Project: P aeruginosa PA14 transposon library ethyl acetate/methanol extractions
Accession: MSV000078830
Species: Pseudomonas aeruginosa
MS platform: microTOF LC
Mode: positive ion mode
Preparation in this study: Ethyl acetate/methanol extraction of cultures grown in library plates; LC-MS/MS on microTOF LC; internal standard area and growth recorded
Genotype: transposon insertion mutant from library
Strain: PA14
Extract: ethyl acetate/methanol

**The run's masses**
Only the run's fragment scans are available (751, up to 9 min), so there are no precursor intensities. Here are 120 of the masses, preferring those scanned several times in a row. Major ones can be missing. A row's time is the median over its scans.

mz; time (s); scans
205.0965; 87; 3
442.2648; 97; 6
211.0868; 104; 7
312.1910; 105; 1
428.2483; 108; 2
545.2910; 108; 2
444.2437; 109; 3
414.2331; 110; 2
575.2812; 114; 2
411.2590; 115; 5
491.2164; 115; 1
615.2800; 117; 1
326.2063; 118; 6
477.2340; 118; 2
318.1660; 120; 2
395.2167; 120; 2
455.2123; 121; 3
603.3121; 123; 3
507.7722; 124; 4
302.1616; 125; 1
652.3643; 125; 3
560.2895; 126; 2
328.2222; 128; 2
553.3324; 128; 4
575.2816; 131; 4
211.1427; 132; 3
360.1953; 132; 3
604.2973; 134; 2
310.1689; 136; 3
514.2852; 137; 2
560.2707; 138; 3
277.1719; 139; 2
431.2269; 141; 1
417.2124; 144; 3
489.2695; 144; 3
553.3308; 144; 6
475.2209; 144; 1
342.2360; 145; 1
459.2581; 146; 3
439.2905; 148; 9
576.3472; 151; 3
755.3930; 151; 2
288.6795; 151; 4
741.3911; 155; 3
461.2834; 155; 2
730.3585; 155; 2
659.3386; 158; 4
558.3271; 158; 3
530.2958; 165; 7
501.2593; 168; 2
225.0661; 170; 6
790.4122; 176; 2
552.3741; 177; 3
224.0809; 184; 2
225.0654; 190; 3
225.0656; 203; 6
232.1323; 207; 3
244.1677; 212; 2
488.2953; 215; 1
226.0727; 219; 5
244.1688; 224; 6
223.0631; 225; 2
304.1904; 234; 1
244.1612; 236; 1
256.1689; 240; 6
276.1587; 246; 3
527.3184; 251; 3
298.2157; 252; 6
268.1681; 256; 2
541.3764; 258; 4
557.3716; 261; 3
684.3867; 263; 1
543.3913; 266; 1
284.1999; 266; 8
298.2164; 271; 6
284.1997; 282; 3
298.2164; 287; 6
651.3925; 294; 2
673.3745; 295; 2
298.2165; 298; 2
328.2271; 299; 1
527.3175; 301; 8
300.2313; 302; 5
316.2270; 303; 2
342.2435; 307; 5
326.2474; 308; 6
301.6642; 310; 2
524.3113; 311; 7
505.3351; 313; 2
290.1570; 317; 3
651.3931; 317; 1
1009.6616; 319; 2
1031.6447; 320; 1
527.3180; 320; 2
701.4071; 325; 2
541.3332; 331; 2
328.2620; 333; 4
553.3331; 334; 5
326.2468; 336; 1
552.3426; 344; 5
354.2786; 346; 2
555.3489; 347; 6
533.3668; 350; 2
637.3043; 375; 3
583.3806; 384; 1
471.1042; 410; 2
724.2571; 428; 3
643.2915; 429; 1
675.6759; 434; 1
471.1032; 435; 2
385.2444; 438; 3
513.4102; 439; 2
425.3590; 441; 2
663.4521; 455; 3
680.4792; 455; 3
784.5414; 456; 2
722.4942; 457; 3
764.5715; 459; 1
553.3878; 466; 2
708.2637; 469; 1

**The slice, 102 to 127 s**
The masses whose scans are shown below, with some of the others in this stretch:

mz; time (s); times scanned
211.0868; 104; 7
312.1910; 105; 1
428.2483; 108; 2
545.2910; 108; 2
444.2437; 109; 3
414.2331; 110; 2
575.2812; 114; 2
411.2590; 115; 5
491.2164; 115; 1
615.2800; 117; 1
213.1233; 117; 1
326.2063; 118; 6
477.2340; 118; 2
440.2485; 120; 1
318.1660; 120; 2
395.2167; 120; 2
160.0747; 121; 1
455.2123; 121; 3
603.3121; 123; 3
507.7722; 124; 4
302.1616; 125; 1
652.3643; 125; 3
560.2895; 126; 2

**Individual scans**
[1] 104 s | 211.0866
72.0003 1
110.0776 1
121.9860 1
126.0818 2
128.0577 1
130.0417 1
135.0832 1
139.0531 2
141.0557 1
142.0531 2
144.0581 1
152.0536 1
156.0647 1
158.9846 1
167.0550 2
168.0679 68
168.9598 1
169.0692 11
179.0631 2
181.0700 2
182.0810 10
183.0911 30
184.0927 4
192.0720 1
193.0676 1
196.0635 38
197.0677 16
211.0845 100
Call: Likely Pyocyanin, C[n+]1c2ccccc2nc2c([O-])cccc21 (C13H10N2O, [M+H]+). Class: Diazanaphthalenes.
Chance of each structure for C13H10N2O [M+H]+: Pyocyanin, C[n+]1c2ccccc2nc2c([O-])cccc21 89% | none of these 11%
Peaks: 183.0911 C12H11N2+ (CO lost) | 211.0845 C13H11N2O+ (precursor)

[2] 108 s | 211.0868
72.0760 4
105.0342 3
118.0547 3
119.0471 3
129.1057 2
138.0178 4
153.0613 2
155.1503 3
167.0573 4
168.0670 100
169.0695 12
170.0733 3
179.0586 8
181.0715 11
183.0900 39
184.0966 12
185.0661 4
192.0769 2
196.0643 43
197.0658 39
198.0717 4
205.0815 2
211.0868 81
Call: Likely Pyocyanin, C[n+]1c2ccccc2nc2c([O-])cccc21 (C13H10N2O, [M+H]+). Class: Diazanaphthalenes.
Chance of each structure for C13H10N2O [M+H]+: Pyocyanin, C[n+]1c2ccccc2nc2c([O-])cccc21 88% | none of these 12%
Peaks: 179.0586 C12H7N2+ (CH4O lost) | 183.0900 C12H11N2+ (CO lost) | 211.0868 C13H11N2O+ (precursor)

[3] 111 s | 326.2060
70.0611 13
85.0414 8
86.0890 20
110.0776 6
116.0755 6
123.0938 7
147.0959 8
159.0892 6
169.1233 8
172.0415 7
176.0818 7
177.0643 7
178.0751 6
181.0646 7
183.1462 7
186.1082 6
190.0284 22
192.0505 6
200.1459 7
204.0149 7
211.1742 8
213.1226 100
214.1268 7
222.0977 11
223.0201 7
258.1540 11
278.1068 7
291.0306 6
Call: Ion formula probably C16H28N3O4+.
Chance of each structure for C16H27N3O4 [M+H]+: Ile-Pro-Pro, CCC(C)C(N)C(=O)N1CCCC1C(=O)N1CCCC1C(=O)O 38% | Leu-Pro-Pro, CC(C)CC(N)C(=O)N1CCCC1C(=O)N1CCCC1C(=O)O 13% | none of these 49%
Peaks: 85.0414 C3H5N2O+ | 169.1233 C10H17O2+ (C6H11N3O2 lost) | 176.0818 C9H10N3O+ | 177.0643 C9H9N2O2+ | 213.1226 C10H17N2O3+ (C6H11NO lost)

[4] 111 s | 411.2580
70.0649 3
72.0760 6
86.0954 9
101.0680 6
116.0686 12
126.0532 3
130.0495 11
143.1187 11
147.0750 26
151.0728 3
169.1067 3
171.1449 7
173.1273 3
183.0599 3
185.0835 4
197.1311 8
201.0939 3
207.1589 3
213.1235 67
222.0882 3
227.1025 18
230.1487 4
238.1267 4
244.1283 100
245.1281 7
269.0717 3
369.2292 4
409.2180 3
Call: Likely formula C20H34N4O5 ([M+H]+, ion C20H35N4O5+).
Chance of each structure for C20H34N4O5 [M+H]+: CC(C)C(N)C(=O)NC(C(=O)N1CCCC1C(=O)N1CCCC1C(=O)O)C(C)C 16% | none of these 84%
Peaks: 86.0954 C5H12N+ | 130.0495 C5H8NO3+ | 143.1187 C7H15N2O+ | 147.0750 C5H11N2O3+ | 197.1311 C15H17+ | 213.1235 C10H17N2O3+ (C10H18N2O2 lost) | 227.1025 C10H15N2O4+ (C10H20N2O lost) | 244.1283 C10H18N3O4+ (C10H17NO lost)

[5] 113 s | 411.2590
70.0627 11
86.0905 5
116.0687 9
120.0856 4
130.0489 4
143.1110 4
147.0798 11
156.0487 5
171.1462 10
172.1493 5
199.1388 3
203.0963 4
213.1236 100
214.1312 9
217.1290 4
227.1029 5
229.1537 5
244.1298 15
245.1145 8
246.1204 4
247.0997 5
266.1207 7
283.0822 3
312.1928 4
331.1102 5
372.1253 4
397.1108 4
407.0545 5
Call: [M+H]+ of C20H34N4O5; probably CC(C)C(N)C(=O)NC(C(=O)N1CCCC1C(=O)N1CCCC1C(=O)O)C(C)C or a near isomer.
Peaks: 147.0798 C10H11O+ | 213.1236 C10H17N2O3+ (C10H18N2O2 lost) | 227.1029 C10H15N2O4+ (C10H20N2O lost) | 229.1537 C11H21N2O3+ (C9H14N2O2 lost) | 244.1298 C10H18N3O4+ (C10H17NO lost) | 245.1145 C10H17N2O5+ (C10H18N2 lost)

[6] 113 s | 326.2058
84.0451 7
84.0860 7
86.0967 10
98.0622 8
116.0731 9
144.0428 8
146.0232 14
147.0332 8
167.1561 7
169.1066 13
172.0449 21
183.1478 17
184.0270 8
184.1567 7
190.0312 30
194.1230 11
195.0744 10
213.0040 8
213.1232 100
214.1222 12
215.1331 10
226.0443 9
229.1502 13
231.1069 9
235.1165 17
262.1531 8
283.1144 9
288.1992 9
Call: Likely formula C16H27N3O4 ([M+H]+, ion C16H28N3O4+).
Chance of each structure for C16H27N3O4 [M+H]+: Ile-Pro-Pro, CCC(C)C(N)C(=O)N1CCCC1C(=O)N1CCCC1C(=O)O 38% | Leu-Pro-Pro, CC(C)CC(N)C(=O)N1CCCC1C(=O)N1CCCC1C(=O)O 21% | none of these 41%
Peaks: 84.0451 C4H6NO+ | 86.0967 C5H12N+ | 144.0428 C9H6NO+ | 167.1561 C10H19N2+ (C6H9NO4 lost) | 183.1478 C10H19N2O+ (C6H9NO3 lost) | 195.0744 C9H11N2O3+ (C7H17NO lost) | 213.1232 C10H17N2O3+ (C6H11NO lost) | 214.1222 C14H16NO+ | 262.1531 C14H20N3O2+

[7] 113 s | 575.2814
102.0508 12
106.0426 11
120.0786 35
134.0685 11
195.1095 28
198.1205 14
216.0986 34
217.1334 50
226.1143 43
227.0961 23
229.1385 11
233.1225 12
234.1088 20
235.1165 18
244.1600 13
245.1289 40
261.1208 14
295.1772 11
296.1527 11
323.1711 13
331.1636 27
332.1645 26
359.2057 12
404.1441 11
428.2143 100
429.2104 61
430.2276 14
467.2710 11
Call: Ion formula probably C27H39N6O8+. A better scan would help confirm this.
Chance of each structure for C27H38N6O8 [M+H]+: NC(=O)CCC(NC(=O)C1CCCN1C(=O)C1CCCN1C(=O)C(N)Cc1ccccc1)C(=O)NC(CO)C(=O)O 24% | none of these 76%
Peaks: 195.1095 C5H15N4O4+ | 216.0986 C8H14N3O4+ | 217.1334 C13H17N2O+ | 226.1143 C5H16N5O5+ | 227.0961 C5H15N4O6+ | 229.1385 C8H17N6O2+ | 233.1225 C8H17N4O4+ | 234.1088 C8H16N3O5+ | 245.1289 C14H17N2O2+ | 332.1645 C22H22NO2+ | 404.1441 C19H22N3O7+ (C8H17N3O lost)

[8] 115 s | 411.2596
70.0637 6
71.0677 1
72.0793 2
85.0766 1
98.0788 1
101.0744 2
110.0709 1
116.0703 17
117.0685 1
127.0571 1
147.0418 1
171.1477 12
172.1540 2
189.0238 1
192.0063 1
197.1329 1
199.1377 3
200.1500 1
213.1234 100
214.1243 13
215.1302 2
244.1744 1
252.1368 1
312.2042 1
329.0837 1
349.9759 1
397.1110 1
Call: [M+H]+ of C20H34N4O5; probably CC(C)C(N)C(=O)NC(C(=O)N1CCCC1C(=O)N1CCCC1C(=O)O)C(C)C or a near isomer. Class: Polypeptides.
Peaks: 70.0637 C4H8N+ | 116.0703 C5H10NO2+ | 171.1477 C9H19N2O+ | 213.1234 C10H17N2O3+ (C10H18N2O2 lost)

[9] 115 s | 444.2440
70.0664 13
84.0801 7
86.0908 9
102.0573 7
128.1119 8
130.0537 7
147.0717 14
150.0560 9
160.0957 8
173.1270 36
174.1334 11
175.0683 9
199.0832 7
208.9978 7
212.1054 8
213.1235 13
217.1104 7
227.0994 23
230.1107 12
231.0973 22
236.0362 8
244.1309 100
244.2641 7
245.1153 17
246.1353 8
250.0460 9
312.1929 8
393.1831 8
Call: Likely formula C19H33N5O7 ([M+H]+, ion C19H34N5O7+). A better scan would help confirm this.
Chance of each structure for C19H33N5O7 [M+H]+: CC(C)C(NC(=O)C(N)C(C)O)C(=O)N1CCCC1C(=O)NC(CCC(N)=O)C(=O)O (in silico) 6% | CCC(C)C(NC(=O)C(N)CO)C(=O)N1CCCC1C(=O)NC(CCC(N)=O)C(=O)O (in silico) 4% | none of these 90%
Peaks: 70.0664 C4H8N+ | 84.0801 C5H10N+ | 150.0560 C8H8NO2+ | 160.0957 C7H14NO3+ | 174.1334 C6H16N5O+ | 213.1235 C10H17N2O3+ | 227.0994 C5H15N4O6+ | 231.0973 C9H15N2O5+ | 245.1153 C10H17N2O5+ (C9H17N3O2 lost) | 312.1929 C15H26N3O4+ (C4H8N2O3 lost)

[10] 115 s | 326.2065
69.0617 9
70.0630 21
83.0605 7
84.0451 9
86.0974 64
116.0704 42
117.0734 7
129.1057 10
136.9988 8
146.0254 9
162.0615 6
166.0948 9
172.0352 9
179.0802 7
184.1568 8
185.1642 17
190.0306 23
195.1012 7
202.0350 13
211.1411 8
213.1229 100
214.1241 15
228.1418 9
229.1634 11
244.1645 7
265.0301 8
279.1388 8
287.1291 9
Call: Ion formula probably C16H28N3O4+.
Chance of each structure for C16H27N3O4 [M+H]+: Ile-Pro-Pro, CCC(C)C(N)C(=O)N1CCCC1C(=O)N1CCCC1C(=O)O 38% | Leu-Pro-Pro, CC(C)CC(N)C(=O)N1CCCC1C(=O)N1CCCC1C(=O)O 14% | none of these 48%
Peaks: 83.0605 C4H7N2+ | 84.0451 C4H6NO+ | 86.0974 C5H12N+ | 116.0704 C5H10NO2+ | 172.0352 C5H6N3O4+ (C11H22 lost) | 179.0802 C9H11N2O2+ (C7H17NO2 lost) | 185.1642 C10H21N2O+ (C6H7NO3 lost) | 195.1012 C11H15O3+ (C5H13N3O lost) | 213.1229 C10H17N2O3+ (C6H11NO lost) | 244.1645 C11H22N3O3+ (C5H6O lost)

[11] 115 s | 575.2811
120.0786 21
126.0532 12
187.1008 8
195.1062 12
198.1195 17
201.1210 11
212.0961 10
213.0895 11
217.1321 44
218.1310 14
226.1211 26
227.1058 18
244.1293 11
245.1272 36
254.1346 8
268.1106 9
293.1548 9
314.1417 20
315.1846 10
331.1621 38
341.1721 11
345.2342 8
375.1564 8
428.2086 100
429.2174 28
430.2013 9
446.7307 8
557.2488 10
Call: [M+H]+ of C27H38N6O8; a weak lead is NC(=O)CCC(NC(=O)C1CCCN1C(=O)C1CCCN1C(=O)C(N)Cc1ccccc1)C(=O)NC(CO)C(=O)O or something close to it. Class: Polypeptides. A better scan would help confirm this.
Peaks: 244.1293 C10H18N3O4+ | 254.1346 C8H20N3O6+ | 345.2342 C24H29N2+

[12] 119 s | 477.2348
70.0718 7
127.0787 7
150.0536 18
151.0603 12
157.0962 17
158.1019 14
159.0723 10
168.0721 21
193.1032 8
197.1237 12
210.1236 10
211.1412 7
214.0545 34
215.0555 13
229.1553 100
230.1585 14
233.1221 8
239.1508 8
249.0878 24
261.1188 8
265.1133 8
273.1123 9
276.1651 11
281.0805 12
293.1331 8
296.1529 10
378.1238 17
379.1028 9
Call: Ion formula probably C20H37N4O7S+. A better scan would help confirm this.
Peaks: 157.0962 C7H13N2O2+ | 197.1237 C5H17N4O4+ | 210.1236 C10H16N3O2+ | 211.1412 C6H19N4O4+ | 214.0545 C9H12NO3S+ | 229.1553 C11H21N2O3+ | 281.0805 C9H17N2O6S+ (C11H20N2O lost) | 293.1331 C11H21N2O7+ (C9H16N2S lost) | 296.1529 C12H26NO5S+ (C8H11N3O2 lost)

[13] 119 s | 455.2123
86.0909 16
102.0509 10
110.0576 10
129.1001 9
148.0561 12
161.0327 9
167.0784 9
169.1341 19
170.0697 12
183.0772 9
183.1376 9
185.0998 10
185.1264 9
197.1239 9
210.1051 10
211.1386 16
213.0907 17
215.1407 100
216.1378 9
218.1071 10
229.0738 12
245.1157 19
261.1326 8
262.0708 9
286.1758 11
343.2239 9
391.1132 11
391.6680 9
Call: Likely formula C20H30N4O8 ([M+H]+, ion C20H31N4O8+). Class: Polypeptides. A better scan would help confirm this.
Chance of each structure for C20H30N4O8 [M+H]+: CC(C)C(NC(=O)C1CCCN1C(=O)C(CCC(=O)O)NC(=O)C1CCC(=O)N1)C(=O)O (in silico) 20% | none of these 80%
Peaks: 169.1341 C9H17N2O+ | 170.0697 C10H8N3+ | 183.0772 C8H11N2O3+ | 183.1376 C11H19O2+ | 185.1264 C9H17N2O2+ | 197.1239 C5H17N4O4+ | 211.1386 C6H19N4O4+ | 213.0907 C14H13O2+ | 216.1378 C14H18NO+ | 262.0708 C13H12NO5+ (C7H19N3O3 lost) | 286.1758 C13H24N3O4+ (C7H7NO4 lost) | 343.2239 C17H31N2O5+ (C3N2O3 lost)

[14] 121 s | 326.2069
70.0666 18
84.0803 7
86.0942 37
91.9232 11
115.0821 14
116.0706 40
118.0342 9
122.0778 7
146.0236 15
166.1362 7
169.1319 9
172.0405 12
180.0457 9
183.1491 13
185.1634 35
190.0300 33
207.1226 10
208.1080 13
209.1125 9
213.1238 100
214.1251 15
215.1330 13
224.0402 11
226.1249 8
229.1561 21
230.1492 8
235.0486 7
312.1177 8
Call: Likely formula C16H27N3O4 ([M+H]+, ion C16H28N3O4+). A better scan would help confirm this.
Chance of each structure for C16H27N3O4 [M+H]+: Ile-Pro-Pro, CCC(C)C(N)C(=O)N1CCCC1C(=O)N1CCCC1C(=O)O 15% | Leu-Pro-Pro, CC(C)CC(N)C(=O)N1CCCC1C(=O)N1CCCC1C(=O)O 10% | Pro-Ile-Pro, CCC(C)C(NC(=O)C1CCCN1)C(=O)N1CCCC1C(=O)O 8% | Pro-Leu-Pro, CC(C)CC(NC(=O)C1CCCN1)C(=O)N1CCCC1C(=O)O 7% | none of these 60%
Peaks: 70.0666 C4H8N+ | 84.0803 C5H10N+ | 116.0706 C5H10NO2+ | 169.1319 C9H17N2O+ (C7H11NO3 lost) | 172.0405 C10H6NO2+ | 183.1491 C10H19N2O+ (C6H9NO3 lost) | 185.1634 C10H21N2O+ (C6H7NO3 lost) | 208.1080 C10H14N3O2+ (C6H14O2 lost) | 213.1238 C10H17N2O3+ (C6H11NO lost) | 226.1249 C15H16NO+ | 229.1561 C11H21N2O3+ (C5H7NO lost) | 230.1492 C10H20N3O3+ (C6H8O lost)

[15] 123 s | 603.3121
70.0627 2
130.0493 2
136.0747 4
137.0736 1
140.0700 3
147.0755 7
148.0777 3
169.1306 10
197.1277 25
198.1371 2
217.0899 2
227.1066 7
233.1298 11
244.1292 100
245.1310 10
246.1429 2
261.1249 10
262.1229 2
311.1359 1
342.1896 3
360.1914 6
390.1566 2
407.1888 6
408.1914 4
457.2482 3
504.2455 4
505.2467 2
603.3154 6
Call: [M+H]+ of C29H42N6O8; probably CC(C)C(N)C(=O)N1CCCC1C(=O)NC(Cc1ccc(O)cc1)C(=O)N1CCCC1C(=O)NC(CCC(N)=O)C(=O)O or a near isomer. Class: Polypeptides.
Peaks: 136.0747 C8H10NO+ | 147.0755 C5H11N2O3+ | 197.1277 C10H17N2O2+ | 244.1292 C10H18N3O4+ | 504.2455 C24H34N5O7+ (C5H9NO lost) | 603.3154 C29H43N6O8+ (precursor)

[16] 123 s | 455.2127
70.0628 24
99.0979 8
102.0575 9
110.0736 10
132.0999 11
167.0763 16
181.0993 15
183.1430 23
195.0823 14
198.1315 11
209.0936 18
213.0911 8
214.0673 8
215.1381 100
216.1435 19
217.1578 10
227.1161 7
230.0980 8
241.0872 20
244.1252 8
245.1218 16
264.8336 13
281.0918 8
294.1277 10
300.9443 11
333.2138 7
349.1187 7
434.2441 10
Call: Likely formula C20H30N4O8 ([M+H]+, ion C20H31N4O8+). Class: Polypeptides. A better scan would help confirm this.
Chance of each structure for C20H30N4O8 [M+H]+: CC(C)C(NC(=O)C1CCCN1C(=O)C(CCC(=O)O)NC(=O)C1CCC(=O)N1)C(=O)O (in silico) 20% | none of these 80%
Peaks: 181.0993 C14H13+ | 195.0823 C14H11O+ | 213.0911 C14H13O2+ | 215.1381 C10H19N2O3+ | 217.1578 C15H21O+ | 241.0872 C15H13O3+ | 245.1218 C9H17N4O4+ | 294.1277 C10H20N3O7+ (C10H11NO lost)

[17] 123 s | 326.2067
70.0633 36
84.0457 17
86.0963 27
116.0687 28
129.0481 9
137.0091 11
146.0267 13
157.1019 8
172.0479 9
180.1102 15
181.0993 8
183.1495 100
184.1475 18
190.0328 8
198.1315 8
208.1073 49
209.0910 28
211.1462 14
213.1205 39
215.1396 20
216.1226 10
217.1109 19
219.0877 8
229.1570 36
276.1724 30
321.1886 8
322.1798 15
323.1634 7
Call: Ion formula probably C16H28N3O4+.
Chance of each structure for C16H27N3O4 [M+H]+: Ile-Pro-Pro, CCC(C)C(N)C(=O)N1CCCC1C(=O)N1CCCC1C(=O)O 31% | Leu-Pro-Pro, CC(C)CC(N)C(=O)N1CCCC1C(=O)N1CCCC1C(=O)O 11% | Pro-Leu-Pro, CC(C)CC(NC(=O)C1CCCN1)C(=O)N1CCCC1C(=O)O 6% | Pro-Ile-Pro, CCC(C)C(NC(=O)C1CCCN1)C(=O)N1CCCC1C(=O)O 6% | none of these 46%
Peaks: 70.0633 C4H8N+ | 84.0457 C4H6NO+ | 86.0963 C5H12N+ | 116.0687 C5H10NO2+ | 157.1019 C12H13+ | 181.0993 C14H13+ | 183.1495 C10H19N2O+ (C6H9NO3 lost) | 208.1073 C10H14N3O2+ (C6H14O2 lost) | 209.0910 C10H13N2O3+ (C6H15NO lost) | 211.1462 C11H19N2O2+ (C5H9NO2 lost) | 215.1396 C10H19N2O3+ (C6H9NO lost) | 216.1226 C10H18NO4+ (C6H10N2 lost) | 276.1724 C15H22N3O2+

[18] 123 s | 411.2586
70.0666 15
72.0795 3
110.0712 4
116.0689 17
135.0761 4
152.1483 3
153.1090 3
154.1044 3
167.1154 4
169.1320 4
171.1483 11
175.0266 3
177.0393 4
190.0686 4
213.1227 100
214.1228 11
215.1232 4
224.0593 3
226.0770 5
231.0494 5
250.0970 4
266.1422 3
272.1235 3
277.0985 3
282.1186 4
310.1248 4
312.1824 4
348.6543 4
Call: [M+H]+ of C20H34N4O5; a weak lead is CC(C)C(N)C(=O)NC(C(=O)N1CCCC1C(=O)N1CCCC1C(=O)O)C(C)C or something close to it. Class: Polypeptides. A better scan would help confirm this.
Peaks: 70.0666 C4H8N+ | 135.0761 C4H11N2O3+ | 171.1483 C9H19N2O+ | 213.1227 C10H17N2O3+ (C10H18N2O2 lost) | 214.1228 C14H16NO+

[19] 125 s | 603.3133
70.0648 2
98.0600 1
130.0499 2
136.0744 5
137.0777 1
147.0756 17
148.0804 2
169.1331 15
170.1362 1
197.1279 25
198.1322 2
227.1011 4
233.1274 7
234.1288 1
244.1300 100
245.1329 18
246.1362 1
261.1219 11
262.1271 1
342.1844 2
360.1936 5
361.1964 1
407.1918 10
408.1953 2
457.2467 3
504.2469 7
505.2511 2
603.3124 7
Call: [M+H]+ of C29H42N6O8; probably CC(C)C(N)C(=O)N1CCCC1C(=O)NC(Cc1ccc(O)cc1)C(=O)N1CCCC1C(=O)NC(CCC(N)=O)C(=O)O or a near isomer. Class: Polypeptides.
Peaks: 147.0756 C5H11N2O3+ | 169.1331 C9H17N2O+ | 197.1279 C10H17N2O2+ | 233.1274 C13H17N2O2+ | 244.1300 C10H18N3O4+ | 504.2469 C24H34N5O7+ (C5H9NO lost) | 603.3124 C29H43N6O8+ (precursor)

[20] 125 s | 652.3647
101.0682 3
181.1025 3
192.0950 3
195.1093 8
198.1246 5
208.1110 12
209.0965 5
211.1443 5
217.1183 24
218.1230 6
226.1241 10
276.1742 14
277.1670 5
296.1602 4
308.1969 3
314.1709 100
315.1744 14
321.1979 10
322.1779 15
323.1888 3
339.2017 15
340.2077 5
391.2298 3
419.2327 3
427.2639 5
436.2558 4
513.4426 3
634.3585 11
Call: Likely formula C30H49N7O9 ([M+H]+, ion C30H50N7O9+). Class: Polypeptides.
Chance of each structure for C30H49N7O9 [M+H]+: CC(C)CC(NC(=O)C1CCCN1C(=O)C(N)CCC(N)=O)C(=O)N1CCCC1C(=O)N1CCCC1C(=O)NC(C(=O)O)C(C)O (in silico) 8% | CCC(C)C(NC(=O)C1CCCN1C(=O)C(N)CCC(N)=O)C(=O)N1CCCC1C(=O)N1CCCC1C(=O)NC(C(=O)O)C(C)O (in silico) 3% | none of these 89%
Peaks: 195.1093 C5H15N4O4+ | 198.1246 C9H16N3O2+ | 208.1110 C15H14N+ | 209.0965 C15H13O+ | 211.1443 C11H19N2O2+ | 276.1742 C20H22N+ | 321.1979 C21H25N2O+ | 634.3585 C30H48N7O8+ (H2O lost)

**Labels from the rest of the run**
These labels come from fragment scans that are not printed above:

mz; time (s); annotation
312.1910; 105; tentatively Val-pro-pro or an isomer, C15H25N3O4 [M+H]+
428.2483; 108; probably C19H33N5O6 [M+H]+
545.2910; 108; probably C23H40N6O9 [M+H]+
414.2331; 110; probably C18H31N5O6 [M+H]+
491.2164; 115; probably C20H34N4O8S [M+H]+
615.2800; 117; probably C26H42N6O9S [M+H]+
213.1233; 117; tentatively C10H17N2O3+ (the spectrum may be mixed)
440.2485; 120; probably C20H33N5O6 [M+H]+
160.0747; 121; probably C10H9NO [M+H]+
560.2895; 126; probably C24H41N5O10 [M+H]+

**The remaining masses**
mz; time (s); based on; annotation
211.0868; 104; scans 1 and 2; likely Pyocyanin, C13H10N2O [M+H]+
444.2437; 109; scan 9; probably C19H33N5O7 [M+H]+
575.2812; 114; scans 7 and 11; tentatively NC(=O)CCC(NC(=O)C1CCCN1C(=O)C1CCCN1C(=O)C(N)Cc1ccccc1)C(=O)NC(CO)C(=O)O or an isomer, C27H38N6O8 [M+H]+
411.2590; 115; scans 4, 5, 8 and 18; likely CC(C)C(N)C(=O)NC(C(=O)N1CCCC1C(=O)N1CCCC1C(=O)O)C(C)C or an isomer, C20H34N4O5 [M+H]+
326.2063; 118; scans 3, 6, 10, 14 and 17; probably C16H27N3O4 [M+H]+
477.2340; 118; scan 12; tentatively C20H37N4O7S+
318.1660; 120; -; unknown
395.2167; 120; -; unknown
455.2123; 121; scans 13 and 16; probably C20H30N4O8 [M+H]+
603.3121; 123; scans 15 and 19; likely CC(C)C(N)C(=O)N1CCCC1C(=O)NC(Cc1ccc(O)cc1)C(=O)N1CCCC1C(=O)NC(CCC(N)=O)C(=O)O or an isomer, C29H42N6O8 [M+H]+
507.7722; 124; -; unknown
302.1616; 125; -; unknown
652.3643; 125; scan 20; probably C30H49N7O9 [M+H]+